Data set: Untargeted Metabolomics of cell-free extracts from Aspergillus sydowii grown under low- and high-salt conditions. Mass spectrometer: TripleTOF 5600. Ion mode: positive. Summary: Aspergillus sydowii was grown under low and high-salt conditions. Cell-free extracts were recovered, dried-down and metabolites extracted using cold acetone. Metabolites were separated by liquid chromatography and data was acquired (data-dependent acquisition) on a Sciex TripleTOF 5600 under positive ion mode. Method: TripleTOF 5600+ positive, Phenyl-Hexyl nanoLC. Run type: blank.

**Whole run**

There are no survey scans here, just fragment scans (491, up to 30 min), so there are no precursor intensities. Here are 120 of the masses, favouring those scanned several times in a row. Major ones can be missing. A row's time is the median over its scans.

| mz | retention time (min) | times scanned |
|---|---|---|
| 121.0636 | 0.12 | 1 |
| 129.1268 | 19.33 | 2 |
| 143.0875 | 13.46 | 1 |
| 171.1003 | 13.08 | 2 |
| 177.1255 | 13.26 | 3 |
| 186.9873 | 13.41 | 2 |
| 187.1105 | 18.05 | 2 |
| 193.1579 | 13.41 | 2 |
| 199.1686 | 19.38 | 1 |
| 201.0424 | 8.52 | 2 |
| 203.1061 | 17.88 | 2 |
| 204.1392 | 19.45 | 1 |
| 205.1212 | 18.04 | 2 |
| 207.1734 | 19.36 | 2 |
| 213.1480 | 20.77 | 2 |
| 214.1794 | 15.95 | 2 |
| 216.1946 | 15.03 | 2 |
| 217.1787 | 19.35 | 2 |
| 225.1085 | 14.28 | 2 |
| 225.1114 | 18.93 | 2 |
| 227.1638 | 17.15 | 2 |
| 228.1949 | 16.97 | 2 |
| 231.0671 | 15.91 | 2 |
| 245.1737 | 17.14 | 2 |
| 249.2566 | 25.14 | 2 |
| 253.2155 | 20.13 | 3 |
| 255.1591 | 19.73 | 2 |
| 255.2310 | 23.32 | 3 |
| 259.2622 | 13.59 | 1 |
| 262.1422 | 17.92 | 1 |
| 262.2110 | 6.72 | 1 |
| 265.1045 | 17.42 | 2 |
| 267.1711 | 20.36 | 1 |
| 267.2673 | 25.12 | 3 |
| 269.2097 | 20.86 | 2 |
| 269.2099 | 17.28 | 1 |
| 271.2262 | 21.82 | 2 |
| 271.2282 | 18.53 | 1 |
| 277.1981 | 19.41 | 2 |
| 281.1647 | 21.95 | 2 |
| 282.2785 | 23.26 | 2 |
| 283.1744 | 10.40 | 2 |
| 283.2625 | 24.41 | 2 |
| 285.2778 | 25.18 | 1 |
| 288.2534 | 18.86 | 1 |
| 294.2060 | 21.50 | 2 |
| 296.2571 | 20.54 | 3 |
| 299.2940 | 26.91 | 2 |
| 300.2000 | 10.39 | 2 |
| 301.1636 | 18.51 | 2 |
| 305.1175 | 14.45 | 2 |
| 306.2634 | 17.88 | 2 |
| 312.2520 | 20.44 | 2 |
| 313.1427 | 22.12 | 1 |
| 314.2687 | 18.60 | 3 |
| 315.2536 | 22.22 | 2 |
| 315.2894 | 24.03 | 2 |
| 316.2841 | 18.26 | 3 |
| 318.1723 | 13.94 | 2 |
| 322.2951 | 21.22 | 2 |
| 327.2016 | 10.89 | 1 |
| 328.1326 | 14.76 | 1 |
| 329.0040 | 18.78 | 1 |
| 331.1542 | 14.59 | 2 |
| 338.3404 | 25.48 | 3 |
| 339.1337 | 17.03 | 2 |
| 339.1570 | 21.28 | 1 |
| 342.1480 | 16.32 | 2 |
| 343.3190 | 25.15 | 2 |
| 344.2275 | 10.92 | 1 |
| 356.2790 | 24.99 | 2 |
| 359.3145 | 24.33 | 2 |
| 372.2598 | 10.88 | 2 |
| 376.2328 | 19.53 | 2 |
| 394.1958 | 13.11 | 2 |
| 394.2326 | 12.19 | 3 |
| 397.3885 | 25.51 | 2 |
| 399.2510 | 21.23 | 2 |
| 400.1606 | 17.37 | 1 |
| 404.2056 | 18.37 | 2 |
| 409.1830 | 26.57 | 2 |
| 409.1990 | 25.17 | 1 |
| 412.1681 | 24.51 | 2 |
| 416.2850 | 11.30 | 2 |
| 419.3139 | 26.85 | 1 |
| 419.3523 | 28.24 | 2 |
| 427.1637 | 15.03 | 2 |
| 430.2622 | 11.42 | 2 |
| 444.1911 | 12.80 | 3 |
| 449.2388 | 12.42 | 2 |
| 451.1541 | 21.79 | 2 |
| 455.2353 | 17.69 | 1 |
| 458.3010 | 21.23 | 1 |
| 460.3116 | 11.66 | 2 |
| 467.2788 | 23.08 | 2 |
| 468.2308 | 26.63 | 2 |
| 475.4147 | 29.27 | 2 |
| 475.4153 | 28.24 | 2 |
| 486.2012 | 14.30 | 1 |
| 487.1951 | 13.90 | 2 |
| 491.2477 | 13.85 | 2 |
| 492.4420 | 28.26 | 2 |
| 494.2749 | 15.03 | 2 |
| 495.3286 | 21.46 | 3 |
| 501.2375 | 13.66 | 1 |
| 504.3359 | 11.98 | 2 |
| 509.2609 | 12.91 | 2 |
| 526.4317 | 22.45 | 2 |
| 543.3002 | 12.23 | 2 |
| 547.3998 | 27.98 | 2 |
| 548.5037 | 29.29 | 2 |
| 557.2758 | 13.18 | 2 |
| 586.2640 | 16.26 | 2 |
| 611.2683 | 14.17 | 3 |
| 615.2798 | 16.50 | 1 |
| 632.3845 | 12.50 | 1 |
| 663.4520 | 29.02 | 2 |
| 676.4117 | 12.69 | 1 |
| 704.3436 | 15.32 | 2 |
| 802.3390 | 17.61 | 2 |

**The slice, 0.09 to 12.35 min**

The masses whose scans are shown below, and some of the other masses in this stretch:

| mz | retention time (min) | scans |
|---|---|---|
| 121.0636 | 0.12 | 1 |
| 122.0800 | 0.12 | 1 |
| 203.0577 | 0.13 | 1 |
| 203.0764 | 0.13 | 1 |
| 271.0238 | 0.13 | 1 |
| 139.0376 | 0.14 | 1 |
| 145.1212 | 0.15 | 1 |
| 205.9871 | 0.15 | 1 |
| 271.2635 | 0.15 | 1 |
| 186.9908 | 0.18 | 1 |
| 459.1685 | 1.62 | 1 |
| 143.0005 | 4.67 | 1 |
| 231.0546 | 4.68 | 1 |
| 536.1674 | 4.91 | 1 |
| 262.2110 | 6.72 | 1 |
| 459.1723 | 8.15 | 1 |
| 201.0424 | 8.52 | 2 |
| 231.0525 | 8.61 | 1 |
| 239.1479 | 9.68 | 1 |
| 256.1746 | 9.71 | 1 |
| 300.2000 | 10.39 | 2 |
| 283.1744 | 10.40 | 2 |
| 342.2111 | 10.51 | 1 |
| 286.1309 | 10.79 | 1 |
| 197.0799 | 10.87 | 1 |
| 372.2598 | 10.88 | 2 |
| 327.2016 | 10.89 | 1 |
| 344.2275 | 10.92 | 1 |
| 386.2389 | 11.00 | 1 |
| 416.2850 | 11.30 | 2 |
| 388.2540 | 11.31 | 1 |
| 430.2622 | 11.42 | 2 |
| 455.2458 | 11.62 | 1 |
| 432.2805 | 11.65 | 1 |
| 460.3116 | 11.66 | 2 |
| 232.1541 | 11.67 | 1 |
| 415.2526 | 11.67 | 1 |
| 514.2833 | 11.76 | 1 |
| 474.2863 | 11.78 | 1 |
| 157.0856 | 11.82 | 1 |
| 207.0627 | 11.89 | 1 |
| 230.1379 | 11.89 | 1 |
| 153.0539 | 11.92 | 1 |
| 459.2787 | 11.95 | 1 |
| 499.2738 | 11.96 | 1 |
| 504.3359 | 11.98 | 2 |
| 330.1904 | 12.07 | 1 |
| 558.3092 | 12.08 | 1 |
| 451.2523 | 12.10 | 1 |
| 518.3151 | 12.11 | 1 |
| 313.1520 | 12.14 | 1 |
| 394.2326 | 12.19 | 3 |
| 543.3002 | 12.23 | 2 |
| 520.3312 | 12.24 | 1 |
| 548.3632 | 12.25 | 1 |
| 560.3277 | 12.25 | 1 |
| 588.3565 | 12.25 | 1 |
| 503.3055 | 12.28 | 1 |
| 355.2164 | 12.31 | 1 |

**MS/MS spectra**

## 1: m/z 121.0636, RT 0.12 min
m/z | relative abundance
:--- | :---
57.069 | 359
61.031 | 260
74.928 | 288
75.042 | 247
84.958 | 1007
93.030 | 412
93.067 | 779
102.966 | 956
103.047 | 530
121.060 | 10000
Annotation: Small ions: 57.069 C4H9+. Formula: undetermined. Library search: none.

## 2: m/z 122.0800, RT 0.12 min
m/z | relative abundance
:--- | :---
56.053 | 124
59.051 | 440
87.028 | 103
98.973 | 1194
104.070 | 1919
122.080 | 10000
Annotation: Tentative composition C4H12NO3+.
Annotated peaks:
- 104.070 = C4H10NO2+ (H2O lost)
- 122.080 = precursor

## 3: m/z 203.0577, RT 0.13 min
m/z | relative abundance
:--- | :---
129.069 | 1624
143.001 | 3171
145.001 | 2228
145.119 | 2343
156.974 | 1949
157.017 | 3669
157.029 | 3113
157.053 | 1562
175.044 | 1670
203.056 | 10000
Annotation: Mass differences fit CH2O2 to 157.053, C2H6O to 157.017. Formula: undetermined. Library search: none.

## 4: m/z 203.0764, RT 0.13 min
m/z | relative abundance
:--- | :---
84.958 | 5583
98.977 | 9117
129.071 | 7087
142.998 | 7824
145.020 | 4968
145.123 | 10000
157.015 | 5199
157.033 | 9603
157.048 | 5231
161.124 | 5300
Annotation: Formula: undetermined. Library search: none.

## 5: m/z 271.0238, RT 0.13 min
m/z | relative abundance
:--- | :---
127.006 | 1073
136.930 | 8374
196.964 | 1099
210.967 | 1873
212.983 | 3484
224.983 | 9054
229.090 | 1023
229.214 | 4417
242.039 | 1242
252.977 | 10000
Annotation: Mass differences fit C2H6O to 224.983. Formula: undetermined. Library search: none.

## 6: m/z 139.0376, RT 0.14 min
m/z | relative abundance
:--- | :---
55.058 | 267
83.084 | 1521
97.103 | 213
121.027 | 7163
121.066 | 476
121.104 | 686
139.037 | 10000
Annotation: Mass differences fit H2O to 121.027. Formula candidates: C7H7O3+ 0.87. Top candidate: [M+H]+ of C7H6O3. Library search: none.

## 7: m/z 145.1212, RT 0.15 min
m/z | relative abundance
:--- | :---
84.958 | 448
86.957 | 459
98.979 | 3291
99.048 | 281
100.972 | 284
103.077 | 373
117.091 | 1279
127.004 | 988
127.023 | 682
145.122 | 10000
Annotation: Mass differences fit C2H4 to 117.091. Formula: undetermined. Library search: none.

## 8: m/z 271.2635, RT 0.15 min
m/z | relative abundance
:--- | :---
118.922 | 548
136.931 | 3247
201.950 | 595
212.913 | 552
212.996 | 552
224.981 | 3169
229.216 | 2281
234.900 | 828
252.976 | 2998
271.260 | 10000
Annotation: Mass differences fit C3H6 to 229.216. Formula: undetermined. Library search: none.

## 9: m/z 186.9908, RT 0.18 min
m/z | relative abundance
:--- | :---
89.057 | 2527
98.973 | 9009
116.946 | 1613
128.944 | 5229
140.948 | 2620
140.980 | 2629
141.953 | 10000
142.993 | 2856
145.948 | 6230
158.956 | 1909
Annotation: Mass differences fit C2H6O to 140.948. Formula: undetermined. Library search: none.

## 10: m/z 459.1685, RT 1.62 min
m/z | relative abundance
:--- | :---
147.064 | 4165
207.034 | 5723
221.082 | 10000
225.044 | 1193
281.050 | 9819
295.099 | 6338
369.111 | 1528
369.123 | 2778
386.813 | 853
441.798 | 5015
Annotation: Reads as siloxane background ion.

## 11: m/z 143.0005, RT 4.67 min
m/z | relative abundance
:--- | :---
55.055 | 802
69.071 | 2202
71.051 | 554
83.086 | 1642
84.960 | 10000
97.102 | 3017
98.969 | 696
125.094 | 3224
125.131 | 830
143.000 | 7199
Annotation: Formula: undetermined. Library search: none.

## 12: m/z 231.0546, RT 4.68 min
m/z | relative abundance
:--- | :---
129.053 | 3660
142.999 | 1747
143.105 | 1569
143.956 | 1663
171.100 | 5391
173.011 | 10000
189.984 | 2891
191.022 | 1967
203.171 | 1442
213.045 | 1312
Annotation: Mass differences fit H2O to 213.045. Formula: undetermined. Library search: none.

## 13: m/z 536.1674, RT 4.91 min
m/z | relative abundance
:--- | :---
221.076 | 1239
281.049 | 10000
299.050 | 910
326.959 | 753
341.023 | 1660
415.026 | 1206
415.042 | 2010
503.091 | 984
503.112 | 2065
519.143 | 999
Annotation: Reads as siloxane background ion.

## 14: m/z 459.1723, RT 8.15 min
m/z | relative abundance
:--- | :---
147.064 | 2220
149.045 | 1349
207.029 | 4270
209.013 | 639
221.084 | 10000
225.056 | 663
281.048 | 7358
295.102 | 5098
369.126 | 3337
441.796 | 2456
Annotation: Reads as siloxane background ion.

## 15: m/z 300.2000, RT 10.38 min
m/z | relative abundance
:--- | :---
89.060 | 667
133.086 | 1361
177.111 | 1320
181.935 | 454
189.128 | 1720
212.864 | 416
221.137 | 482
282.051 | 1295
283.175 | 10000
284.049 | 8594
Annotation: Tentative composition C12H30NO7+. This ion alone may not settle the call. Much of the strong signal is not assigned to this ion.

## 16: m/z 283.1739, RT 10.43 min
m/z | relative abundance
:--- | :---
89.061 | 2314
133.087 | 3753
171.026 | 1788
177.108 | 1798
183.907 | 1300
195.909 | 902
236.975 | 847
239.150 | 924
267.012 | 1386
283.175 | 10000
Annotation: Tentatively Hexaethylene glycol, OCCOCCOCCOCCOCCOCCO (C12H26O7, [M+H]+).

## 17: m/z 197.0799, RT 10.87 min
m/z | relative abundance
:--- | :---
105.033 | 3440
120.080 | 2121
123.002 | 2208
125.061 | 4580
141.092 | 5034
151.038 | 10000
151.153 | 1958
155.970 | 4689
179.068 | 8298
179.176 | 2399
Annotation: Mass differences fit C2H6O to 151.038. Formula: undetermined. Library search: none.

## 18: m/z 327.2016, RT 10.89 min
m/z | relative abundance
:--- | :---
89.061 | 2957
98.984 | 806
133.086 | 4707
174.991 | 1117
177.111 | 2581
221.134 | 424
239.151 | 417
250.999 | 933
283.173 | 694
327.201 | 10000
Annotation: Best structure, with high confidence: heptaethylene glycol, OCCOCCOCCOCCOCCOCCOCCO (C14H30O8, [M+H]+). Class: Organooxygen compounds.
Annotated peaks:
- 89.061 = C4H9O2+ (piece *CCOCCO)
- 133.086 = C6H13O3+ (piece *CCOCCOCCO)
- 177.111 = C8H17O4+ (piece *CCOCCOCCOCCO)
- 239.151 = C10H23O6+ (piece *OCCOCCOCCOCCOCCO)
- 283.173 = C12H27O7+ (C2H4O lost)
- 327.201 = precursor
Structure candidates for C14H30O8 [M+H]+, most likely first:
- heptaethylene glycol, OCCOCCOCCOCCOCCOCCOCCO, p=0.91
- something else, p=0.09

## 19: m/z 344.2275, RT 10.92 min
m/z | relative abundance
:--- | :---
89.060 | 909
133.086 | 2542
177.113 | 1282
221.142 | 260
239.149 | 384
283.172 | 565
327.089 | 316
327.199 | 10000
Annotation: Elutes with scan 18, and the two masses fit one molecule, C14H30O8, as [M+H]+ there and [M+NH4]+ here. Best structure, with high confidence: heptaethylene glycol, OCCOCCOCCOCCOCCOCCOCCO (C14H30O8, [M+NH4]+).
Annotated peaks:
- 89.060 = C4H9O2+ (piece *CCOCCO)
- 133.086 = C6H13O3+ (piece *CCOCCOCCO)
- 177.113 = C8H17O4+ (piece *CCOCCOCCOCCO)
- 283.172 = C12H27O7+ (piece *OCCOCCOCCOCCOCCOCCO)
- 327.199 = C14H31O8+ (NH3 lost)
Structure candidates for C14H30O8 [M+NH4]+, most likely first:
- heptaethylene glycol, OCCOCCOCCOCCOCCOCCOCCO, p=0.96
- something else, p=0.04

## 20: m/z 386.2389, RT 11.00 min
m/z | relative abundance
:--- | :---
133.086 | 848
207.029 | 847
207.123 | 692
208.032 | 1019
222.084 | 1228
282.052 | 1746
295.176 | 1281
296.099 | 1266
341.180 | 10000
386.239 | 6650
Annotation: Mass differences fit C2H7N to 341.180, C3H9NO2 to 295.176. Formula: undetermined. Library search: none.

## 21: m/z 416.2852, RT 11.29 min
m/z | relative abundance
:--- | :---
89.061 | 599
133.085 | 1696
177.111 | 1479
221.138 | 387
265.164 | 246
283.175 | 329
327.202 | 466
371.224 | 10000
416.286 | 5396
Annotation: Small ions: 89.061 C4H9O2+. Formula candidates: C22H42NO4S+ 0.10. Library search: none.

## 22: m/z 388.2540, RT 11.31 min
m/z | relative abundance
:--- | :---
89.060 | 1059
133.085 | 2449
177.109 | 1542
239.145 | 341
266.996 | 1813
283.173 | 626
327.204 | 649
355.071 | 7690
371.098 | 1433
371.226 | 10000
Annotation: [M+NH4]+ of C16H34O9, probably Octaethylene glycol, OCCOCCOCCOCCOCCOCCOCCOCCO.
Annotated peaks:
- 89.060 = C4H9O2+ (piece *CCOCCO)
- 133.085 = C6H13O3+ (piece *CCOCCOCCO)
- 283.173 = C12H27O7+ (piece *OCCOCCOCCOCCOCCOCCO)
- 327.204 = C14H31O8+ (piece *OCCOCCOCCOCCOCCOCCOCCO)
- 371.226 = C16H35O9+ (NH3 lost)
Structure candidates for C16H34O9 [M+NH4]+, most likely first:
- Octaethylene glycol, OCCOCCOCCOCCOCCOCCOCCOCCO, p=0.77
- something else, p=0.23

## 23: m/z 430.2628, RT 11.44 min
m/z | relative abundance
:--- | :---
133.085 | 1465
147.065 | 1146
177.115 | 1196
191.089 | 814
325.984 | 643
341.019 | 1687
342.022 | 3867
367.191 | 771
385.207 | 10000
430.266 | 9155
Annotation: Mass differences fit C2H7N to 385.207. Formula: undetermined. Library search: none.

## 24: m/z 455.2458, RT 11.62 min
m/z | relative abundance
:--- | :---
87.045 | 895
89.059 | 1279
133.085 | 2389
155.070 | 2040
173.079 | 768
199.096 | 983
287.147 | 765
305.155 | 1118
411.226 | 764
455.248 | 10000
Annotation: Likely formula C20H38O11 ([M+H]+, ion C20H39O11+).
Annotated peaks:
- 87.045 = C4H7O2+
- 89.059 = C4H9O2+
- 133.085 = C6H13O3+
- 155.070 = C8H11O3+
- 173.079 = C8H13O4+
- 199.096 = C10H15O4+
- 411.226 = C18H35O10+ (C2H4O lost)
- 455.248 = precursor

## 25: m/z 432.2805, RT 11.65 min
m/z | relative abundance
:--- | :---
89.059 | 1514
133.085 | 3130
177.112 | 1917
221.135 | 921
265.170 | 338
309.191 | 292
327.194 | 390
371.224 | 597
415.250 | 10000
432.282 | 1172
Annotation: [M+NH4]+ of C18H38O10, probably Nonaethylene glycol, OCCOCCOCCOCCOCCOCCOCCOCCOCCO.
Annotated peaks:
- 89.059 = C4H9O2+ (piece *CCOCCO)
- 133.085 = C6H13O3+ (piece *CCOCCOCCO)
- 177.112 = C8H17O4+ (piece *CCOCCOCCOCCO)
- 221.135 = C17H17+
- 371.224 = C16H35O9+ (piece *OCCOCCOCCOCCOCCOCCOCCOCCO)
- 415.250 = C18H39O10+ (NH3 lost)
- 432.282 = precursor
Structure candidates for C18H38O10 [M+NH4]+, most likely first:
- Nonaethylene glycol, OCCOCCOCCOCCOCCOCCOCCOCCOCCO, p=0.86
- something else, p=0.14

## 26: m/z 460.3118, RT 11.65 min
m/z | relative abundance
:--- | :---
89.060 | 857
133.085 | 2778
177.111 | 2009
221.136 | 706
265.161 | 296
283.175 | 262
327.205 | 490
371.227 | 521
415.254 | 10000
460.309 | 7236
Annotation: Mass differences fit C2H7N to 415.254. Small ions: 89.060 C4H9O2+. Formula: undetermined. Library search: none.

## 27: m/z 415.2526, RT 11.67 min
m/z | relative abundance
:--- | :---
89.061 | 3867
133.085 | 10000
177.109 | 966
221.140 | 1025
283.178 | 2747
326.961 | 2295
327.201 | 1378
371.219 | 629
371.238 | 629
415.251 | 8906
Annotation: Comes out with scan 25, and together they fit one molecule, C18H38O10, as [M+NH4]+ there and [M+H]+ here. Tentative: Nonaethylene glycol (C18H38O10, [M+H]+), OCCOCCOCCOCCOCCOCCOCCOCCOCCO, or a close isomer.
Annotated peaks:
- 89.061 = C4H9O2+
- 133.085 = C6H13O3+
- 221.140 = C10H21O5+
- 283.178 = C12H27O7+
- 327.201 = C14H31O8+ (C4H8O2 lost)
- 415.251 = precursor

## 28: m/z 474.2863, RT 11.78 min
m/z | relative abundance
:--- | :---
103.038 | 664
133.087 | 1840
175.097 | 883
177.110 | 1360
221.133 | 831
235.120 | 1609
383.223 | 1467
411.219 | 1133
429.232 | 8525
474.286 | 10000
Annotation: Mass differences fit C2H7N to 429.232, C3H9NO2 to 383.223. Small ions: 103.038 C4H7O3+. Formula candidates: C27H40NO6+ 0.42. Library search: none.

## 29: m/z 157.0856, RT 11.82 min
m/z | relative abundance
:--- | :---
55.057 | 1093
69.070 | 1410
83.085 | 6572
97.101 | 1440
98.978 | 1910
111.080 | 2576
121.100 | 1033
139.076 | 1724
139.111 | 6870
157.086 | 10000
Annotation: Ion formula C8H13O3+; adduct and structure open.
Annotated peaks:
- 69.070 = C5H9+ (C3H4O3 lost)
- 83.085 = C6H11+ (C2H2O3 lost)
- 111.080 = C7H11O+ (CH2O2 lost)
- 139.076 = C8H11O2+ (H2O lost)
- 157.086 = precursor

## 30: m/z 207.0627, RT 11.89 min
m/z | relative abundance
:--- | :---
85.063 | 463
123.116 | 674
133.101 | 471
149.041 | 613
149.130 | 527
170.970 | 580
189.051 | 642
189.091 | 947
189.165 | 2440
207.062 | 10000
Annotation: Mass differences fit H2O to 189.051. Formula: undetermined. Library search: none.

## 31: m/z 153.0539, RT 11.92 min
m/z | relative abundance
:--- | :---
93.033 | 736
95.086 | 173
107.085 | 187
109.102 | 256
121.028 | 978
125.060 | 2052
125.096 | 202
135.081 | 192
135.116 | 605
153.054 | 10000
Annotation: Mass differences fit CO to 125.060, CH4O to 121.028, C2H4O2 to 93.033. Formula candidates: C8H9O3+ 0.91. Under C8H9O3+: fragment formulas: 125.060 C7H9O2+, 121.028 C7H5O2+, 93.033 C6H5O+. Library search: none.

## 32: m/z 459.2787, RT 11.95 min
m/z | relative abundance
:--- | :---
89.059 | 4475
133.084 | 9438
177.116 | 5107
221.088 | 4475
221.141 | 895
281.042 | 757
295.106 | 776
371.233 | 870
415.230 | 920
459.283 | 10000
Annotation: Ion formula C20H43O11+; adduct and structure open. Much of the strong signal is not assigned to this ion.

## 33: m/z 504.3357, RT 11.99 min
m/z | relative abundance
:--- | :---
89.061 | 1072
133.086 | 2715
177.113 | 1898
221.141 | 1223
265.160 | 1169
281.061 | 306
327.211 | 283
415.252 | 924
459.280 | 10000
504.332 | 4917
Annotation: Tentative composition C22H50NO11+.
Annotated peaks:
- 89.061 = C4H9O2+
- 133.086 = C6H13O3+
- 177.113 = C8H17O4+
- 265.160 = C19H21O+
- 415.252 = C18H39O10+ (C4H11NO lost)
- 459.280 = C20H43O11+ (C2H7N lost)
Structure candidates for C22H46O11 [M+NH4]+, most likely first:
- CCOCCOCCOCCOCCOCCOCCOCCOCCOCCOCCO, p=0.43
- something else, p=0.57

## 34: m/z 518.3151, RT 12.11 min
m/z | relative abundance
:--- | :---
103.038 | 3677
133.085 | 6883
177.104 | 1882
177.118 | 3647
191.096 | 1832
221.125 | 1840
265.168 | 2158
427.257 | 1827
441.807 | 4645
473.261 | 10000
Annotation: Mass differences fit C2H7N to 473.261, C3H9NO2 to 427.257. Small ions: 103.038 C4H7O3+. Formula: undetermined. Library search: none.

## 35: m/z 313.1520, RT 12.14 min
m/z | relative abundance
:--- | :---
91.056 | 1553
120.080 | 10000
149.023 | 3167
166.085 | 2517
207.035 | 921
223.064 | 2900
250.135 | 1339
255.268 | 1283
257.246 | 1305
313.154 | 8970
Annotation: Formula candidates: C18H21N2O3+ 0.50. Top candidate: [M+H]+ of C18H20N2O3. Under C18H21N2O3+: fragments: 166.085 C9H12NO2+, 149.023 C8H5O3+, 120.080 C8H10N+, 91.056 C7H7+. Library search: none.

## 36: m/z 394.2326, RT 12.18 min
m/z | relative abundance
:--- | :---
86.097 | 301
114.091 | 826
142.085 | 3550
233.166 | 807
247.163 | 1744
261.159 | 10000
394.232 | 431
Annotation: Likely formula C20H31N3O5 ([M+H]+, ion C20H32N3O5+).
Annotated peaks:
- 114.091 = C6H12NO+
- 142.085 = C7H12NO2+
- 233.166 = C14H21N2O+
- 247.163 = C11H23N2O4+
- 261.159 = C15H21N2O2+
- 394.232 = precursor

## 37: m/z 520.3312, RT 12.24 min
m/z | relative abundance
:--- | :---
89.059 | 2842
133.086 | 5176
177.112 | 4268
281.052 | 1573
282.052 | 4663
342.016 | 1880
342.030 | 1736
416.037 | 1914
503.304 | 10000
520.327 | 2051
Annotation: [M+NH4]+ of C22H46O12, probably undecaethylene glycol, OCCOCCOCCOCCOCCOCCOCCOCCOCCOCCOCCO.
Annotated peaks:
- 89.059 = C4H9O2+ (piece *CCOCCO)
- 133.086 = C6H13O3+ (piece *CCOCCOCCO)
- 177.112 = C8H17O4+ (piece *CCOCCOCCOCCO)
- 503.304 = C22H47O12+ (NH3 lost)
Structure candidates for C22H46O12 [M+NH4]+, most likely first:
- undecaethylene glycol, OCCOCCOCCOCCOCCOCCOCCOCCOCCOCCOCCO, p=0.83
- something else, p=0.17

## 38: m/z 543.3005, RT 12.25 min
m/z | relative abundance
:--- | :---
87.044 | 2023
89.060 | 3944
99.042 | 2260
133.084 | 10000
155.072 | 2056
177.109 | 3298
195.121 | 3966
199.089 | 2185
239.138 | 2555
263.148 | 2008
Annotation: Tentative composition C24H47O13+. A better scan would help confirm this.

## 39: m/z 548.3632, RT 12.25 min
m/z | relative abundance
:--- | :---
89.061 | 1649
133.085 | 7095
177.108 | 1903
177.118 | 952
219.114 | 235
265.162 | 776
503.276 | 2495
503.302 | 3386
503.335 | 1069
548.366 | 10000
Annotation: Likely formula C24H50O12 ([M+NH4]+, ion C24H54NO12+).
Annotated peaks:
- 89.061 = C4H9O2+
- 133.085 = C6H13O3+
- 503.302 = C22H47O12+ (C2H7N lost)
- 548.366 = precursor
Structure candidates for C24H50O12 [M+NH4]+, most likely first:
- CCOCCOCCOCCOCCOCCOCCOCCOCCOCCOCCOCCO (in silico), p=0.17
- something else, p=0.83

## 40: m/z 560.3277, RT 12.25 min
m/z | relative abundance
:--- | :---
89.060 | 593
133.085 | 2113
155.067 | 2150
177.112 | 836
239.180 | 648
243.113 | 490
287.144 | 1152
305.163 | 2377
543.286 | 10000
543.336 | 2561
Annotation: Tentative composition C24H50NO13+. This ion alone may not settle the call.

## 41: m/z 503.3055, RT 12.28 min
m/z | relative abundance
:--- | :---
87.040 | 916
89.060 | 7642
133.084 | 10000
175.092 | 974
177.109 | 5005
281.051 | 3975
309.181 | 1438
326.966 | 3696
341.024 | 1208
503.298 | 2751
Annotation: Elutes with scan 37, and together they fit one molecule, C22H46O12, as [M+NH4]+ there and [M+H]+ here. So this ion is probably C22H47O12+.

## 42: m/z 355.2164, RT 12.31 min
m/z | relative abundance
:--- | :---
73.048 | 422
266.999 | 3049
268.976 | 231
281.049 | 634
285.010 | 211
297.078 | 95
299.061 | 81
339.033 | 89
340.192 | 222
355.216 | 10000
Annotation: Reads as siloxane background ion.

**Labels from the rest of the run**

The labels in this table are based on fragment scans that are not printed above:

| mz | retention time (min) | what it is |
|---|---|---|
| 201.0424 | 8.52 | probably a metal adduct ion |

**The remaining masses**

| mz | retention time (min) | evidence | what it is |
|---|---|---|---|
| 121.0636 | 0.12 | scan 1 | not assigned |
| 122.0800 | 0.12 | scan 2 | tentatively C4H12NO3+ |
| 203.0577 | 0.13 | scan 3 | not assigned |
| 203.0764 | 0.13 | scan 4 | not assigned |
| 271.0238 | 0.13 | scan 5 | not assigned |
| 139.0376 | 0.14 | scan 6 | not assigned |
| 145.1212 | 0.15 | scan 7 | not assigned |
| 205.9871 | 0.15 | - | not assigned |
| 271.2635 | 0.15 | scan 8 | not assigned |
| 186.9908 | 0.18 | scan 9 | not assigned |
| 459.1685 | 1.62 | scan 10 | probably a siloxane background ion |
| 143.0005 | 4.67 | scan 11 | not assigned |
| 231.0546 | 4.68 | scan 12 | not assigned |
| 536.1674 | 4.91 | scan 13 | probably a siloxane background ion |
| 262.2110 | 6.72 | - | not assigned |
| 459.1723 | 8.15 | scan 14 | probably a siloxane background ion |
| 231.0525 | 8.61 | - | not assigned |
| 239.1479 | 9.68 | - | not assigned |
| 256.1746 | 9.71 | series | probably a PEG-type polymer or detergent, one of a series with steps of C2H4O |
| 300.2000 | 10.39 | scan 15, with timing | probably [M+NH4]+ of the molecule that gives 283.1744 (tentatively Hexaethylene glycol), usually a lab contaminant |
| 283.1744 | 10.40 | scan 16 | tentatively Hexaethylene glycol, C12H26O7 [M+H]+, usually a lab contaminant |
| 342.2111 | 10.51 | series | probably a PEG-type polymer or detergent, one of a series with steps of C2H4O |
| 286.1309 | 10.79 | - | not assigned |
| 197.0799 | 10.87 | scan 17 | not assigned |
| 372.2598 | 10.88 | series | probably a PEG-type polymer or detergent, one of a series with steps of C2H4O |
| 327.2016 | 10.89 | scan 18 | heptaethylene glycol, C14H30O8 [M+H]+, usually a lab contaminant |
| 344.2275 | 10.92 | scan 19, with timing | probably [M+NH4]+ of the molecule that gives 327.2016 (heptaethylene glycol), usually a lab contaminant |
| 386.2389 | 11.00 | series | probably a PEG-type polymer or detergent, one of a series with steps of C2H4O |
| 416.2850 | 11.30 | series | probably a PEG-type polymer or detergent, one of a series with steps of C2H4O |
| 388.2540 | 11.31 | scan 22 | likely Octaethylene glycol, C16H34O9 [M+NH4]+, usually a lab contaminant |
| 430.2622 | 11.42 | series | probably a PEG-type polymer or detergent, one of a series with steps of C2H4O |
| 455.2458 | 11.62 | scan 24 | probably C20H38O11 [M+H]+ |
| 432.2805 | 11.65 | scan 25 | likely Nonaethylene glycol, C18H38O10 [M+NH4]+, usually a lab contaminant |
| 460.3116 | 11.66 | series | probably a PEG-type polymer or detergent, one of a series with steps of C2H4O |
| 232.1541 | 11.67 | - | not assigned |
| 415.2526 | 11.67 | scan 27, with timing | probably [M+H]+ of the molecule that gives 432.2805 (likely Nonaethylene glycol), usually a lab contaminant |
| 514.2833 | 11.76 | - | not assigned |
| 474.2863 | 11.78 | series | probably a PEG-type polymer or detergent, one of a series with steps of C2H4O |
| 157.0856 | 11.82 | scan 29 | C8H13O3+ |
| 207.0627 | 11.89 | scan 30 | not assigned |
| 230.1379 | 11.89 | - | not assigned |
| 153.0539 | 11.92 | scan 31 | not assigned |
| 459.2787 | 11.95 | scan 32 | probably C20H43O11+ (the spectrum may be mixed) |
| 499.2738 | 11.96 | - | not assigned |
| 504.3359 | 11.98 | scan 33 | tentatively C22H50NO11+, in a PEG-type series, so probably a contaminant |
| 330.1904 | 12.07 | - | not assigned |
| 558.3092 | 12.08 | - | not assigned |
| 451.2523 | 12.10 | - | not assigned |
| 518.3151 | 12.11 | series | probably a PEG-type polymer or detergent, one of a series with steps of C2H4O |
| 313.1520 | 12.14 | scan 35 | not assigned |
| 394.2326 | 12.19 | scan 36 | probably C20H31N3O5 [M+H]+ |
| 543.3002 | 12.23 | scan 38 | tentatively C24H47O13+ |
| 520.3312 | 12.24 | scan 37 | likely undecaethylene glycol, C22H46O12 [M+NH4]+, usually a lab contaminant |
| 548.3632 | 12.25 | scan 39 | probably C24H50O12 [M+NH4]+, in a PEG-type series, so probably a contaminant |
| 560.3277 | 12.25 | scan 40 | tentatively C24H50NO13+ |
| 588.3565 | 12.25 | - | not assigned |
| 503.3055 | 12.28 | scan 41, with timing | probably [M+H]+ of the molecule that gives 520.3312 (likely undecaethylene glycol), usually a lab contaminant |
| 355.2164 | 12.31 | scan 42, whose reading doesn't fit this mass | not assigned |

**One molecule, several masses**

- At 10.40 min, 2 masses probably come from one molecule, tentatively Hexaethylene glycol (C12H26O7), usually a lab contaminant: 283.1744 [M+H]+ and 300.2000 [M+NH4]+.
- At 10.89 min, 2 masses probably come from one molecule, heptaethylene glycol (C14H30O8), usually a lab contaminant: 327.2016 [M+H]+ and 344.2275 [M+NH4]+.
- At 11.65 min, 2 masses probably come from one molecule, likely Nonaethylene glycol (C18H38O10), usually a lab contaminant: 432.2805 [M+NH4]+ and 415.2526 [M+H]+.
- At 12.24 min, 2 masses probably come from one molecule, likely undecaethylene glycol (C22H46O12), usually a lab contaminant: 520.3312 [M+NH4]+ and 503.3055 [M+H]+.